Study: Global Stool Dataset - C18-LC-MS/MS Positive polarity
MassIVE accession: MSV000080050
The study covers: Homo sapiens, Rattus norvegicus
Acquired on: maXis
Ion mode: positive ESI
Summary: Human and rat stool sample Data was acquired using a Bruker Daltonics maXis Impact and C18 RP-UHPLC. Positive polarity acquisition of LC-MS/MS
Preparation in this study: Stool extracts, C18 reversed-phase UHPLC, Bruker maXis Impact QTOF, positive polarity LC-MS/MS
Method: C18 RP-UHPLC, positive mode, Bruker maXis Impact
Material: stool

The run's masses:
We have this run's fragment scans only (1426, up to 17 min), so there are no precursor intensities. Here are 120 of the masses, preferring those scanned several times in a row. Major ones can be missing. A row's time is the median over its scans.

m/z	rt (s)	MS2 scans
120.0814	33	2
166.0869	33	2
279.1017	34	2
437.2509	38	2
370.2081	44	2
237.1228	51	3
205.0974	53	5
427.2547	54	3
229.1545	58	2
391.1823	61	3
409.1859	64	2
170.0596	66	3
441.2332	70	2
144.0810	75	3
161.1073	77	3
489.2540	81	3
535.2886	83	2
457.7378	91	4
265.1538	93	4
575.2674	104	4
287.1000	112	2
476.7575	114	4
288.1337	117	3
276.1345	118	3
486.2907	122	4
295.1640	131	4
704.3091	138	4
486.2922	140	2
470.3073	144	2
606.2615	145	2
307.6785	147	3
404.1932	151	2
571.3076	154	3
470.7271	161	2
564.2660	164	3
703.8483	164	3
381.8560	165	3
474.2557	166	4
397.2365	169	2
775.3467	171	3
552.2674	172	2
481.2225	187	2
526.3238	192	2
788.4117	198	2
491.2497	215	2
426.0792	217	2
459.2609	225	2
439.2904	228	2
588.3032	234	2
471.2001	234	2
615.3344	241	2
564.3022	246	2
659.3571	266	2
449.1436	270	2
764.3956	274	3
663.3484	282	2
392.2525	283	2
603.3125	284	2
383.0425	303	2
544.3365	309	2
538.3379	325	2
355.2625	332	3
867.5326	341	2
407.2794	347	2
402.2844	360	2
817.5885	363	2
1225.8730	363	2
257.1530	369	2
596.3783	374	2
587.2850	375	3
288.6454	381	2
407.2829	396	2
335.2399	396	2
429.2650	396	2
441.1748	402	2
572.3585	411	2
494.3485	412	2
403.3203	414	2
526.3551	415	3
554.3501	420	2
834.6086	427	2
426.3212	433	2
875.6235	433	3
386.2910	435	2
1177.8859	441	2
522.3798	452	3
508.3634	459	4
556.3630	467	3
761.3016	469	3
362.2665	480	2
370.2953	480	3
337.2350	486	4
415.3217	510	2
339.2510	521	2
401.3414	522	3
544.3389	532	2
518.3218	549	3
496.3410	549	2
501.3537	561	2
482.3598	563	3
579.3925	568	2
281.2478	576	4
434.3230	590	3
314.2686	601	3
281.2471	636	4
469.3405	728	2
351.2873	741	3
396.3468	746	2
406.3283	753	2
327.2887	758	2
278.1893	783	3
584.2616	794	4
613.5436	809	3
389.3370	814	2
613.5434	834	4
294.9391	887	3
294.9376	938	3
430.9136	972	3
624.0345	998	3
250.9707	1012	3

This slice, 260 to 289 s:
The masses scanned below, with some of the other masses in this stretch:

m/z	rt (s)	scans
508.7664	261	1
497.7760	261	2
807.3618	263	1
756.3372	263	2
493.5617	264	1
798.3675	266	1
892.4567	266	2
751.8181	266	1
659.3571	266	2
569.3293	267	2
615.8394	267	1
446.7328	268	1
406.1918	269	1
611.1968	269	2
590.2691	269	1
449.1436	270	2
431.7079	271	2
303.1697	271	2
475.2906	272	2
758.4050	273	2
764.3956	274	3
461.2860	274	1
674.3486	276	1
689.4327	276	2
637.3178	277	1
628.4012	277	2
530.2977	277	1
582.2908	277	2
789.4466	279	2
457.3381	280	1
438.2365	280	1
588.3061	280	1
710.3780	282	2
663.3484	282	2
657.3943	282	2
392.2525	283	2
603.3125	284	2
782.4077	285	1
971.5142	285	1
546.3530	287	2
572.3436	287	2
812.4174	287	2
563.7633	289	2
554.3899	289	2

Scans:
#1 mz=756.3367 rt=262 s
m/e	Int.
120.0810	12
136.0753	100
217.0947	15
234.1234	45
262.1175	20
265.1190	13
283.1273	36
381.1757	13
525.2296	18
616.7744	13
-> Fragments with one fitting formula: 120.0810 C8H10N+.

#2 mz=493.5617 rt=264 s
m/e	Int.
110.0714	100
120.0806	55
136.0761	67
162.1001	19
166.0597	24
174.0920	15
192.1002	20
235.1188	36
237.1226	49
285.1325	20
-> Fragments with one fitting formula: 136.0761 C8H10NO+, 120.0806 C8H10N+.

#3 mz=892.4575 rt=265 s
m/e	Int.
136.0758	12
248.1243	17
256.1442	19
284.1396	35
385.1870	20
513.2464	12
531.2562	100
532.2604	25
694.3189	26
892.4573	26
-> [M+H]+ of C44H61N9O11; probably CC(C)C(N)C(=O)NC(C(=O)NC(Cc1ccc(O)cc1)C(=O)N1CCCC1C(=O)NC(Cc1c[nH]c2ccccc12)C(=O)NC(C(=O)NC(CCC(N)=O)C(=O)O)C(C)O)C(C)C or a near isomer. Likely class: Polypeptides.
Peaks: m/z 136.0758 C8H10NO+; m/z 256.1442 C15H18N3O+; m/z 284.1396 C16H18N3O2+; m/z 892.4573 C44H62N9O11+ (precursor)

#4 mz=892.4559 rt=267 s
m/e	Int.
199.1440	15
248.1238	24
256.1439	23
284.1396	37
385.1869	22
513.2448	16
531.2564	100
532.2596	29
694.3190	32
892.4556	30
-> [M+H]+ of C44H61N9O11; probably CC(C)C(N)C(=O)NC(C(=O)NC(Cc1ccc(O)cc1)C(=O)N1CCCC1C(=O)NC(Cc1c[nH]c2ccccc12)C(=O)NC(C(=O)NC(CCC(N)=O)C(=O)O)C(C)O)C(C)C or a near isomer. Likely class: Polypeptides.
Peaks: m/z 199.1440 C10H19N2O2+; m/z 256.1439 C15H18N3O+; m/z 284.1396 C16H18N3O2+; m/z 892.4556 C44H62N9O11+ (precursor)

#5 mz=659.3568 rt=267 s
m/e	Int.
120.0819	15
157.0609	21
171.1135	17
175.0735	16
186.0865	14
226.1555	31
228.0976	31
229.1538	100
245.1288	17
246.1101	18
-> Unassigned.

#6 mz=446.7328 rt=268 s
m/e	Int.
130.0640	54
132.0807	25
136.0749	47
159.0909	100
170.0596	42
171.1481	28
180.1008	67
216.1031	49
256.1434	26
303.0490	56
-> Fragments with one fitting formula: 159.0909 C10H11N2+, 132.0807 C9H10N+.

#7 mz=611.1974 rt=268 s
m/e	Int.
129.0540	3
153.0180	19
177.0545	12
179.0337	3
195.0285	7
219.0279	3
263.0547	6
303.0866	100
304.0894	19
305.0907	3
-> Tentatively Hesperidin, COc1ccc(C2CC(=O)c3c(O)cc(OC4OC(COC5OC(C)C(O)C(O)C5O)C(O)C(O)C4O)cc3O2)cc1O or a related isomer (C28H34O15, [M+H]+).
Peaks: m/z 153.0180 C7H5O4+; m/z 177.0545 C10H9O3+; m/z 195.0285 C9H7O5+; m/z 263.0547 C13H11O6+; m/z 303.0866 C16H15O6+

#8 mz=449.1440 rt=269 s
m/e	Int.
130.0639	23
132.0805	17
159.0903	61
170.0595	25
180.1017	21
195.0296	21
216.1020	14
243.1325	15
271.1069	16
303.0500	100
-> Fragments with one fitting formula: 132.0805 C9H10N+.

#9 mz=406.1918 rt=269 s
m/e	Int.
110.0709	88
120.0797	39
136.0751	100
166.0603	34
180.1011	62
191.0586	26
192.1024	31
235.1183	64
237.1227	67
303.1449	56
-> Unassigned.

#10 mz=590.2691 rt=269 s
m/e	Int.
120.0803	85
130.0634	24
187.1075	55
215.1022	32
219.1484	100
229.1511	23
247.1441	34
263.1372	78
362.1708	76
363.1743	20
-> Fragments with one fitting formula: 120.0803 C8H10N+.

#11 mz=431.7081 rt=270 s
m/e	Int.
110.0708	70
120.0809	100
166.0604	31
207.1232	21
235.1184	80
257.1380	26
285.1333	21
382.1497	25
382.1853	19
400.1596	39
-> Fragments with one fitting formula: 120.0809 C8H10N+.

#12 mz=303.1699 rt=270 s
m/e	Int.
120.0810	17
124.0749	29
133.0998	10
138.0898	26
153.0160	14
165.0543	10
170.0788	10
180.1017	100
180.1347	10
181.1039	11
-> Best ion formula, uncertain: C17H23N2O3+.
Peaks: m/z 120.0810 C8H10N+; m/z 124.0749 C7H10NO+; m/z 133.0998 C10H13+; m/z 165.0543 C9H9O3+; m/z 180.1017 C10H14NO2+

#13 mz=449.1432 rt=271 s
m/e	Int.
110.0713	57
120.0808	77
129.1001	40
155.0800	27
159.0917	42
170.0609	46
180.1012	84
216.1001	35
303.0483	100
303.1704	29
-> Fragments with one fitting formula: 120.0808 C8H10N+.

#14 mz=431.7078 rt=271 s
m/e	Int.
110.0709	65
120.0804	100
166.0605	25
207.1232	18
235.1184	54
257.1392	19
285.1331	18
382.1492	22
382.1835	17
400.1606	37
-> Fragments with one fitting formula: 120.0804 C8H10N+.

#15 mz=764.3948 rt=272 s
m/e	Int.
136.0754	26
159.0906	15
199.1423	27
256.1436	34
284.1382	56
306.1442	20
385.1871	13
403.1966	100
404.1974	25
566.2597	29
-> [M+H]+ of C39H53N7O9; probably CC(C)C(N)C(=O)NC(C(=O)NC(Cc1ccc(O)cc1)C(=O)N1CCCC1C(=O)NC(Cc1c[nH]c2ccccc12)C(=O)NC(C(=O)O)C(C)O)C(C)C or a near isomer. Likely class: Polypeptides.
Peaks: m/z 136.0754 C8H10NO+; m/z 159.0906 C10H11N2+; m/z 256.1436 C15H18N3O+; m/z 284.1382 C16H18N3O2+

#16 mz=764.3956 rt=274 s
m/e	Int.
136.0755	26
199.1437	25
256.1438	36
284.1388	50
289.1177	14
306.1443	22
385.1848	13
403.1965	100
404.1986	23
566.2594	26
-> [M+H]+ of C39H53N7O9; probably CC(C)C(N)C(=O)NC(C(=O)NC(Cc1ccc(O)cc1)C(=O)N1CCCC1C(=O)NC(Cc1c[nH]c2ccccc12)C(=O)NC(C(=O)O)C(C)O)C(C)C or a near isomer. Likely class: Polypeptides.
Peaks: m/z 136.0755 C8H10NO+; m/z 199.1437 C10H19N2O2+; m/z 256.1438 C15H18N3O+; m/z 284.1388 C16H18N3O2+

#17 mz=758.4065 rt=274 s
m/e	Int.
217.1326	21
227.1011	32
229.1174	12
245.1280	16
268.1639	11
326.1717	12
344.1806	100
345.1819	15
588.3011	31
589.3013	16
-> C37H56N7O10+; most likely C37H55N7O10 as [M+H]+. No structure assigned. Likely class: Carboxylic acids and derivatives.
Structure candidates for C37H55N7O10 [M+H]+, most likely first: 22% CC(NC(=O)C(N)C(C)C)C(=O)N1CCCC1C(=O)NC(Cc1ccccc1)C(=O)N1CCCC1C(=O)NC(CCC(=O)O)C(=O)NC(C(=O)O)C(C)C (in silico); 78% other
Peaks: m/z 217.1326 C13H17N2O+; m/z 229.1174 C10H17N2O4+; m/z 245.1280 C14H17N2O2+; m/z 268.1639 C13H22N3O3+

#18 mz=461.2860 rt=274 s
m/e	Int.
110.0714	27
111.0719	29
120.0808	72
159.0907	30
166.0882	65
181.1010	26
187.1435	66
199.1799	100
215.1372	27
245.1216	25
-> Fragments with one fitting formula: 120.0808 C8H10N+.

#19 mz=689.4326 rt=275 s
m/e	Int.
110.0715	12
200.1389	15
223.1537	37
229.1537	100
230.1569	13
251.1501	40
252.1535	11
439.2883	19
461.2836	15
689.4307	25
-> C34H57N8O7+; most likely C34H56N8O7 as [M+H]+. No structure assigned.
Structure candidates for C34H56N8O7 [M+H]+, most likely first: 28% CC(C)CC(NC(=O)C1CCCN1C(=O)C(CC(C)C)NC(=O)C1CCCN1C(=O)C(CC(C)C)NC(=O)C(N)Cc1cnc[nH]1)C(=O)O; 72% other
Peaks: m/z 110.0715 C5H8N3+; m/z 200.1389 C9H18N3O2+; m/z 229.1537 C11H21N2O3+; m/z 689.4307 C34H57N8O7+ (precursor)

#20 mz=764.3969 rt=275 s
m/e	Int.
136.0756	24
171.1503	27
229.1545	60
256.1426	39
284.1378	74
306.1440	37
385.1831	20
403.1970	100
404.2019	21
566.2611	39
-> Tentatively CC(C)C(N)C(=O)NC(C(=O)NC(Cc1ccc(O)cc1)C(=O)N1CCCC1C(=O)NC(Cc1c[nH]c2ccccc12)C(=O)NC(C(=O)O)C(C)O)C(C)C or a related isomer (C39H53N7O9, [M+H]+).
Structure candidates, most likely first: 40% CC(C)C(N)C(=O)NC(C(=O)NC(Cc1ccc(O)cc1)C(=O)N1CCCC1C(=O)NC(Cc1c[nH]c2ccccc12)C(=O)NC(C(=O)O)C(C)O)C(C)C as [M+H]+; 4% CC(NC(=O)C(NC(=O)C(Cc1ccccc1)NC(=O)C(NC(=O)C(Cc1ccc(O)cc1)NC(=O)C(N)Cc1ccccc1)C(C)C)C(C)O)C(=O)O as [M+NH4]+; 56% other
Peaks: m/z 136.0756 C8H10NO+; m/z 229.1545 C11H21N2O3+; m/z 284.1378 C16H18N3O2+; m/z 566.2611 C29H36N5O7+

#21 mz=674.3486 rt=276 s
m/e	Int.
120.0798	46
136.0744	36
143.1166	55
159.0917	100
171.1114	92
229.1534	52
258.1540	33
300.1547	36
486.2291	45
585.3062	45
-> Unknown.

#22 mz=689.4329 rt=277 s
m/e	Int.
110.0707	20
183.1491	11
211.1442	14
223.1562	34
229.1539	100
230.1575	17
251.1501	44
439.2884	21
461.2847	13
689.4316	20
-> C34H57N8O7+; most likely C34H56N8O7 as [M+H]+. No structure assigned.
Structure candidates for C34H56N8O7 [M+H]+, most likely first: 28% CC(C)CC(NC(=O)C1CCCN1C(=O)C(CC(C)C)NC(=O)C1CCCN1C(=O)C(CC(C)C)NC(=O)C(N)Cc1cnc[nH]1)C(=O)O; 72% other
Peaks: m/z 110.0707 C5H8N3+; m/z 183.1491 C10H19N2O+; m/z 211.1442 C11H19N2O2+; m/z 229.1539 C11H21N2O3+; m/z 689.4316 C34H57N8O7+ (precursor)

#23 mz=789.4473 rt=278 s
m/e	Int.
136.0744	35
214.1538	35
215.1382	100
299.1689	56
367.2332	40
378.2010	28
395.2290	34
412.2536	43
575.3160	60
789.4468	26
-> C38H61N8O10+; most likely C38H60N8O10 as [M+H]+. No structure assigned.
Peaks: m/z 214.1538 C10H20N3O2+; m/z 215.1382 C10H19N2O3+; m/z 789.4468 C38H61N8O10+ (precursor)

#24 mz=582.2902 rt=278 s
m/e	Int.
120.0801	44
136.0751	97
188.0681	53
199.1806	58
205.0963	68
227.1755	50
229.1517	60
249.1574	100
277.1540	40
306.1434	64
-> C30H40N5O7+; most likely C30H39N5O7 as [M+H]+. No structure assigned. A better scan would help confirm this.
Structure candidates for C30H39N5O7 [M+H]+, most likely first: 8% CCC(C)C(NC(=O)C(N)Cc1ccc(O)cc1)C(=O)NC(C(=O)NC(Cc1c[nH]c2ccccc12)C(=O)O)C(C)O (in silico); 5% CC(C)CC(NC(=O)C(N)Cc1ccc(O)cc1)C(=O)NC(C(=O)NC(Cc1c[nH]c2ccccc12)C(=O)O)C(C)O (in silico); 87% other
Peaks: m/z 120.0801 C8H10N+; m/z 136.0751 C8H10NO+; m/z 199.1806 C11H23N2O+; m/z 205.0963 C11H13N2O2+; m/z 227.1755 C12H23N2O2+; m/z 277.1540 C15H21N2O3+; m/z 306.1434 C15H20N3O4+

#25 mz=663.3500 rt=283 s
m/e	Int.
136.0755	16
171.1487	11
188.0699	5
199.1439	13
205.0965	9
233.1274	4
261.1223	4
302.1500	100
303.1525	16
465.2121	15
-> [M+H]+ of C35H46N6O7; probably Tynorphin, CC(C)C(N)C(=O)NC(C(=O)NC(Cc1ccc(O)cc1)C(=O)N1CCCC1C(=O)NC(Cc1c[nH]c2ccccc12)C(=O)O)C(C)C or a near isomer. Likely class: Polypeptides.
Peaks: m/z 136.0755 C8H10NO+; m/z 171.1487 C9H19N2O+; m/z 188.0699 C11H10NO2+; m/z 199.1439 C10H19N2O2+; m/z 205.0965 C11H13N2O2+; m/z 233.1274 C13H17N2O2+; m/z 261.1223 C14H17N2O3+; m/z 302.1500 C16H20N3O3+; m/z 465.2121 C25H29N4O5+

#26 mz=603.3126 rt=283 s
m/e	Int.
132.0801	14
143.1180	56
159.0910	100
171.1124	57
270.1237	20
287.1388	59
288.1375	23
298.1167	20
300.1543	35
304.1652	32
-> C29H43N6O8+; most likely C29H42N6O8 as [M+H]+. No structure assigned. Likely class: Polypeptides.
Peaks: m/z 132.0801 C9H10N+; m/z 143.1180 C7H15N2O+; m/z 159.0910 C10H11N2+; m/z 171.1124 C8H15N2O2+; m/z 270.1237 C15H16N3O2+; m/z 287.1388 C16H19N2O3+; m/z 300.1543 C13H22N3O5+; m/z 304.1652 C16H22N3O3+

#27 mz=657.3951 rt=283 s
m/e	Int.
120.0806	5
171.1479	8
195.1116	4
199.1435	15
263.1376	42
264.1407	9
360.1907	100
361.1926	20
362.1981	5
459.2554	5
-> [M+H]+ of C34H52N6O7; probably CC(C)C(N)C(=O)NC(C(=O)NC(C(=O)N1CCCC1C(=O)N1CCCC1C(=O)NC(Cc1ccccc1)C(=O)O)C(C)C)C(C)C or a near isomer. Likely class: Polypeptides.
Peaks: m/z 120.0806 C8H10N+; m/z 195.1116 C10H15N2O2+; m/z 199.1435 C10H19N2O2+; m/z 263.1376 C14H19N2O3+; m/z 360.1907 C19H26N3O4+; m/z 459.2554 C19H35N6O7+

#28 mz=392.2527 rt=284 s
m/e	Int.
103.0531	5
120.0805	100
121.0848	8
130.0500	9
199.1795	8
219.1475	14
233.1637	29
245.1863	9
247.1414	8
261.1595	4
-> Tentatively Phe-Leu-Ile, CCC(C)C(NC(=O)C(CC(C)C)NC(=O)C(N)Cc1ccccc1)C(=O)O or a related isomer (C21H33N3O4, [M+H]+). Likely class: Polypeptides.
Peaks: m/z 103.0531 C8H7+; m/z 120.0805 C8H10N+; m/z 130.0500 C5H8NO3+; m/z 199.1795 C11H23N2O+; m/z 219.1475 C13H19N2O+; m/z 233.1637 C14H21N2O+; m/z 245.1863 C12H25N2O3+; m/z 261.1595 C15H21N2O2+

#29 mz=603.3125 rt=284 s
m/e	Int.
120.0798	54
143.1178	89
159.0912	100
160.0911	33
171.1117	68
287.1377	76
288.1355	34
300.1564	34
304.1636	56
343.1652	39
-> C29H43N6O8+; most likely C29H42N6O8 as [M+H]+. No structure assigned.
Peaks: m/z 120.0798 C8H10N+; m/z 143.1178 C7H15N2O+; m/z 159.0912 C10H11N2+; m/z 171.1117 C8H15N2O2+; m/z 287.1377 C16H19N2O3+; m/z 343.1652 C19H23N2O4+

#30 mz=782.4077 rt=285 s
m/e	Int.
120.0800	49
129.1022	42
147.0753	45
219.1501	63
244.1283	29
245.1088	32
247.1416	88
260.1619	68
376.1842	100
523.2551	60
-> Fragments with one fitting formula: 147.0753 C5H11N2O3+, 120.0800 C8H10N+.

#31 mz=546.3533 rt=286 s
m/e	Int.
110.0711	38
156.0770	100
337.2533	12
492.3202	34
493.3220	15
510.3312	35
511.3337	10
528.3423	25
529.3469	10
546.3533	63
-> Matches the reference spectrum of His-CA. Formula C30H47N3O6, ion [M+H]+, structure CC(CCC(=O)NC(Cc1c[nH]cn1)C(=O)O)C1CCC2C3C(O)CC4CC(O)CCC4(C)C3CC(O)C12C.
Peaks: m/z 110.0711 C5H8N3+ histidine immonium; m/z 156.0770 C6H10N3O2+; m/z 337.2533 C24H33O+; m/z 492.3202 C30H42N3O3+ loss of 3 H2O; m/z 510.3312 C30H44N3O4+ loss of 2 H2O; m/z 528.3423 C30H46N3O5+ loss of H2O; m/z 546.3533 C30H48N3O6+ (precursor)

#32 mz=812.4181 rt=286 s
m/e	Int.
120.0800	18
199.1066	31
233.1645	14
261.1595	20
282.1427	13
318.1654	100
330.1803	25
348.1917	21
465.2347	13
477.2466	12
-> Best ion formula, uncertain: C40H58N7O11+.
Structure candidates for C40H57N7O11 [M+H]+, most likely first: 13% CC(C)CC(NC(=O)C(N)Cc1ccccc1)C(=O)NC(CO)C(=O)NC(Cc1ccccc1)C(=O)N1CCCC1C(=O)NC(C(=O)NC(C(=O)O)C(C)O)C(C)O (in silico); 87% other
Peaks: m/z 120.0800 C8H10N+; m/z 199.1066 C9H15N2O3+; m/z 233.1645 C14H21N2O+; m/z 261.1595 C15H21N2O2+; m/z 330.1803 C18H24N3O3+

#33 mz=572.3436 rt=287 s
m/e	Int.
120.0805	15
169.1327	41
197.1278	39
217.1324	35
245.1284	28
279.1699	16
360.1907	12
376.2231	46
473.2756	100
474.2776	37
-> Tentatively CC(C)CC(NC(=O)C(Cc1ccccc1)NC(=O)C1CCCN1C(=O)C1CCCN1C(=O)C(N)C(C)C)C(=O)O or a related isomer (C30H45N5O6, [M+H]+). Likely class: Polypeptides.
Peaks: m/z 120.0805 C8H10N+; m/z 169.1327 C9H17N2O+; m/z 197.1278 C10H17N2O2+; m/z 217.1324 C13H17N2O+; m/z 245.1284 C14H17N2O2+; m/z 279.1699 C15H23N2O3+; m/z 360.1907 C19H26N3O4+; m/z 376.2231 C20H30N3O4+; m/z 473.2756 C25H37N4O5+ loss of C5H9NO

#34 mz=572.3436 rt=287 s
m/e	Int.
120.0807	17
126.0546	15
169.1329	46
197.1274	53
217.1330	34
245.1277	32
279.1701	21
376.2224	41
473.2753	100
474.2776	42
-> Tentatively CC(C)CC(NC(=O)C(Cc1ccccc1)NC(=O)C1CCCN1C(=O)C1CCCN1C(=O)C(N)C(C)C)C(=O)O or a related isomer (C30H45N5O6, [M+H]+). Likely class: Polypeptides.
Peaks: m/z 120.0807 C8H10N+; m/z 126.0546 C6H8NO2+; m/z 169.1329 C9H17N2O+; m/z 197.1274 C10H17N2O2+; m/z 217.1330 C13H17N2O+; m/z 245.1277 C14H17N2O2+; m/z 279.1701 C15H23N2O3+; m/z 376.2224 C20H30N3O4+; m/z 473.2753 C25H37N4O5+ loss of C5H9NO

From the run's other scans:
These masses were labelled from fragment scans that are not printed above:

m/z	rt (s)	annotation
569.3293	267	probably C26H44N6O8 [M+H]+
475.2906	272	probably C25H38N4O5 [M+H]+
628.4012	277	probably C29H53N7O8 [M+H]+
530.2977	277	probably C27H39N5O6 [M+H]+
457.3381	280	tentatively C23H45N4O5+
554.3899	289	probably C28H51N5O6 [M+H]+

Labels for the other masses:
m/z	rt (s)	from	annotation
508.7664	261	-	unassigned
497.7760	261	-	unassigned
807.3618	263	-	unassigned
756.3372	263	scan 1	unassigned
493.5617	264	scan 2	unassigned
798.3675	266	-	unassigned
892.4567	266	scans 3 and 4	likely CC(C)C(N)C(=O)NC(C(=O)NC(Cc1ccc(O)cc1)C(=O)N1CCCC1C(=O)NC(Cc1c[nH]c2ccccc12)C(=O)NC(C(=O)NC(CCC(N)=O)C(=O)O)C(C)O)C(C)C or an isomer, C44H61N9O11 [M+H]+
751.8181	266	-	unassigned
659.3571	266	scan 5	unassigned
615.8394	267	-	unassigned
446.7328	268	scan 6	unassigned
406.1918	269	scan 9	unassigned
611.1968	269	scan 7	tentatively Hesperidin or an isomer, C28H34O15 [M+H]+
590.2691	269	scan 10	unassigned
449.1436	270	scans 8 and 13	unassigned
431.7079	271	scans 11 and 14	unassigned
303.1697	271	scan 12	tentatively C17H23N2O3+
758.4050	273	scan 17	probably C37H55N7O10 [M+H]+
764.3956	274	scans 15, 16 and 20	likely CC(C)C(N)C(=O)NC(C(=O)NC(Cc1ccc(O)cc1)C(=O)N1CCCC1C(=O)NC(Cc1c[nH]c2ccccc12)C(=O)NC(C(=O)O)C(C)O)C(C)C or an isomer, C39H53N7O9 [M+H]+
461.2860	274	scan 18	unassigned
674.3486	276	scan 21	unassigned
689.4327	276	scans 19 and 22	probably C34H56N8O7 [M+H]+
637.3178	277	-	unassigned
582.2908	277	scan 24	probably C30H39N5O7 [M+H]+
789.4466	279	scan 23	probably C38H60N8O10 [M+H]+
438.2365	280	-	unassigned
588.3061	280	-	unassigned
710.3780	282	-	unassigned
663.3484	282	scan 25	likely Tynorphin or an isomer, C35H46N6O7 [M+H]+
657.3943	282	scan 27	likely CC(C)C(N)C(=O)NC(C(=O)NC(C(=O)N1CCCC1C(=O)N1CCCC1C(=O)NC(Cc1ccccc1)C(=O)O)C(C)C)C(C)C or an isomer, C34H52N6O7 [M+H]+
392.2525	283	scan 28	tentatively Phe-Leu-Ile or an isomer, C21H33N3O4 [M+H]+
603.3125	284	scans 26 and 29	probably C29H42N6O8 [M+H]+
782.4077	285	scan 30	unassigned
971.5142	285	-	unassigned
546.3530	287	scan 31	putatively His-CA, C30H47N3O6 [M+H]+
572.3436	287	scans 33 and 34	tentatively CC(C)CC(NC(=O)C(Cc1ccccc1)NC(=O)C1CCCN1C(=O)C1CCCN1C(=O)C(N)C(C)C)C(=O)O or an isomer, C30H45N5O6 [M+H]+
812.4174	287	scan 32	tentatively C40H58N7O11+
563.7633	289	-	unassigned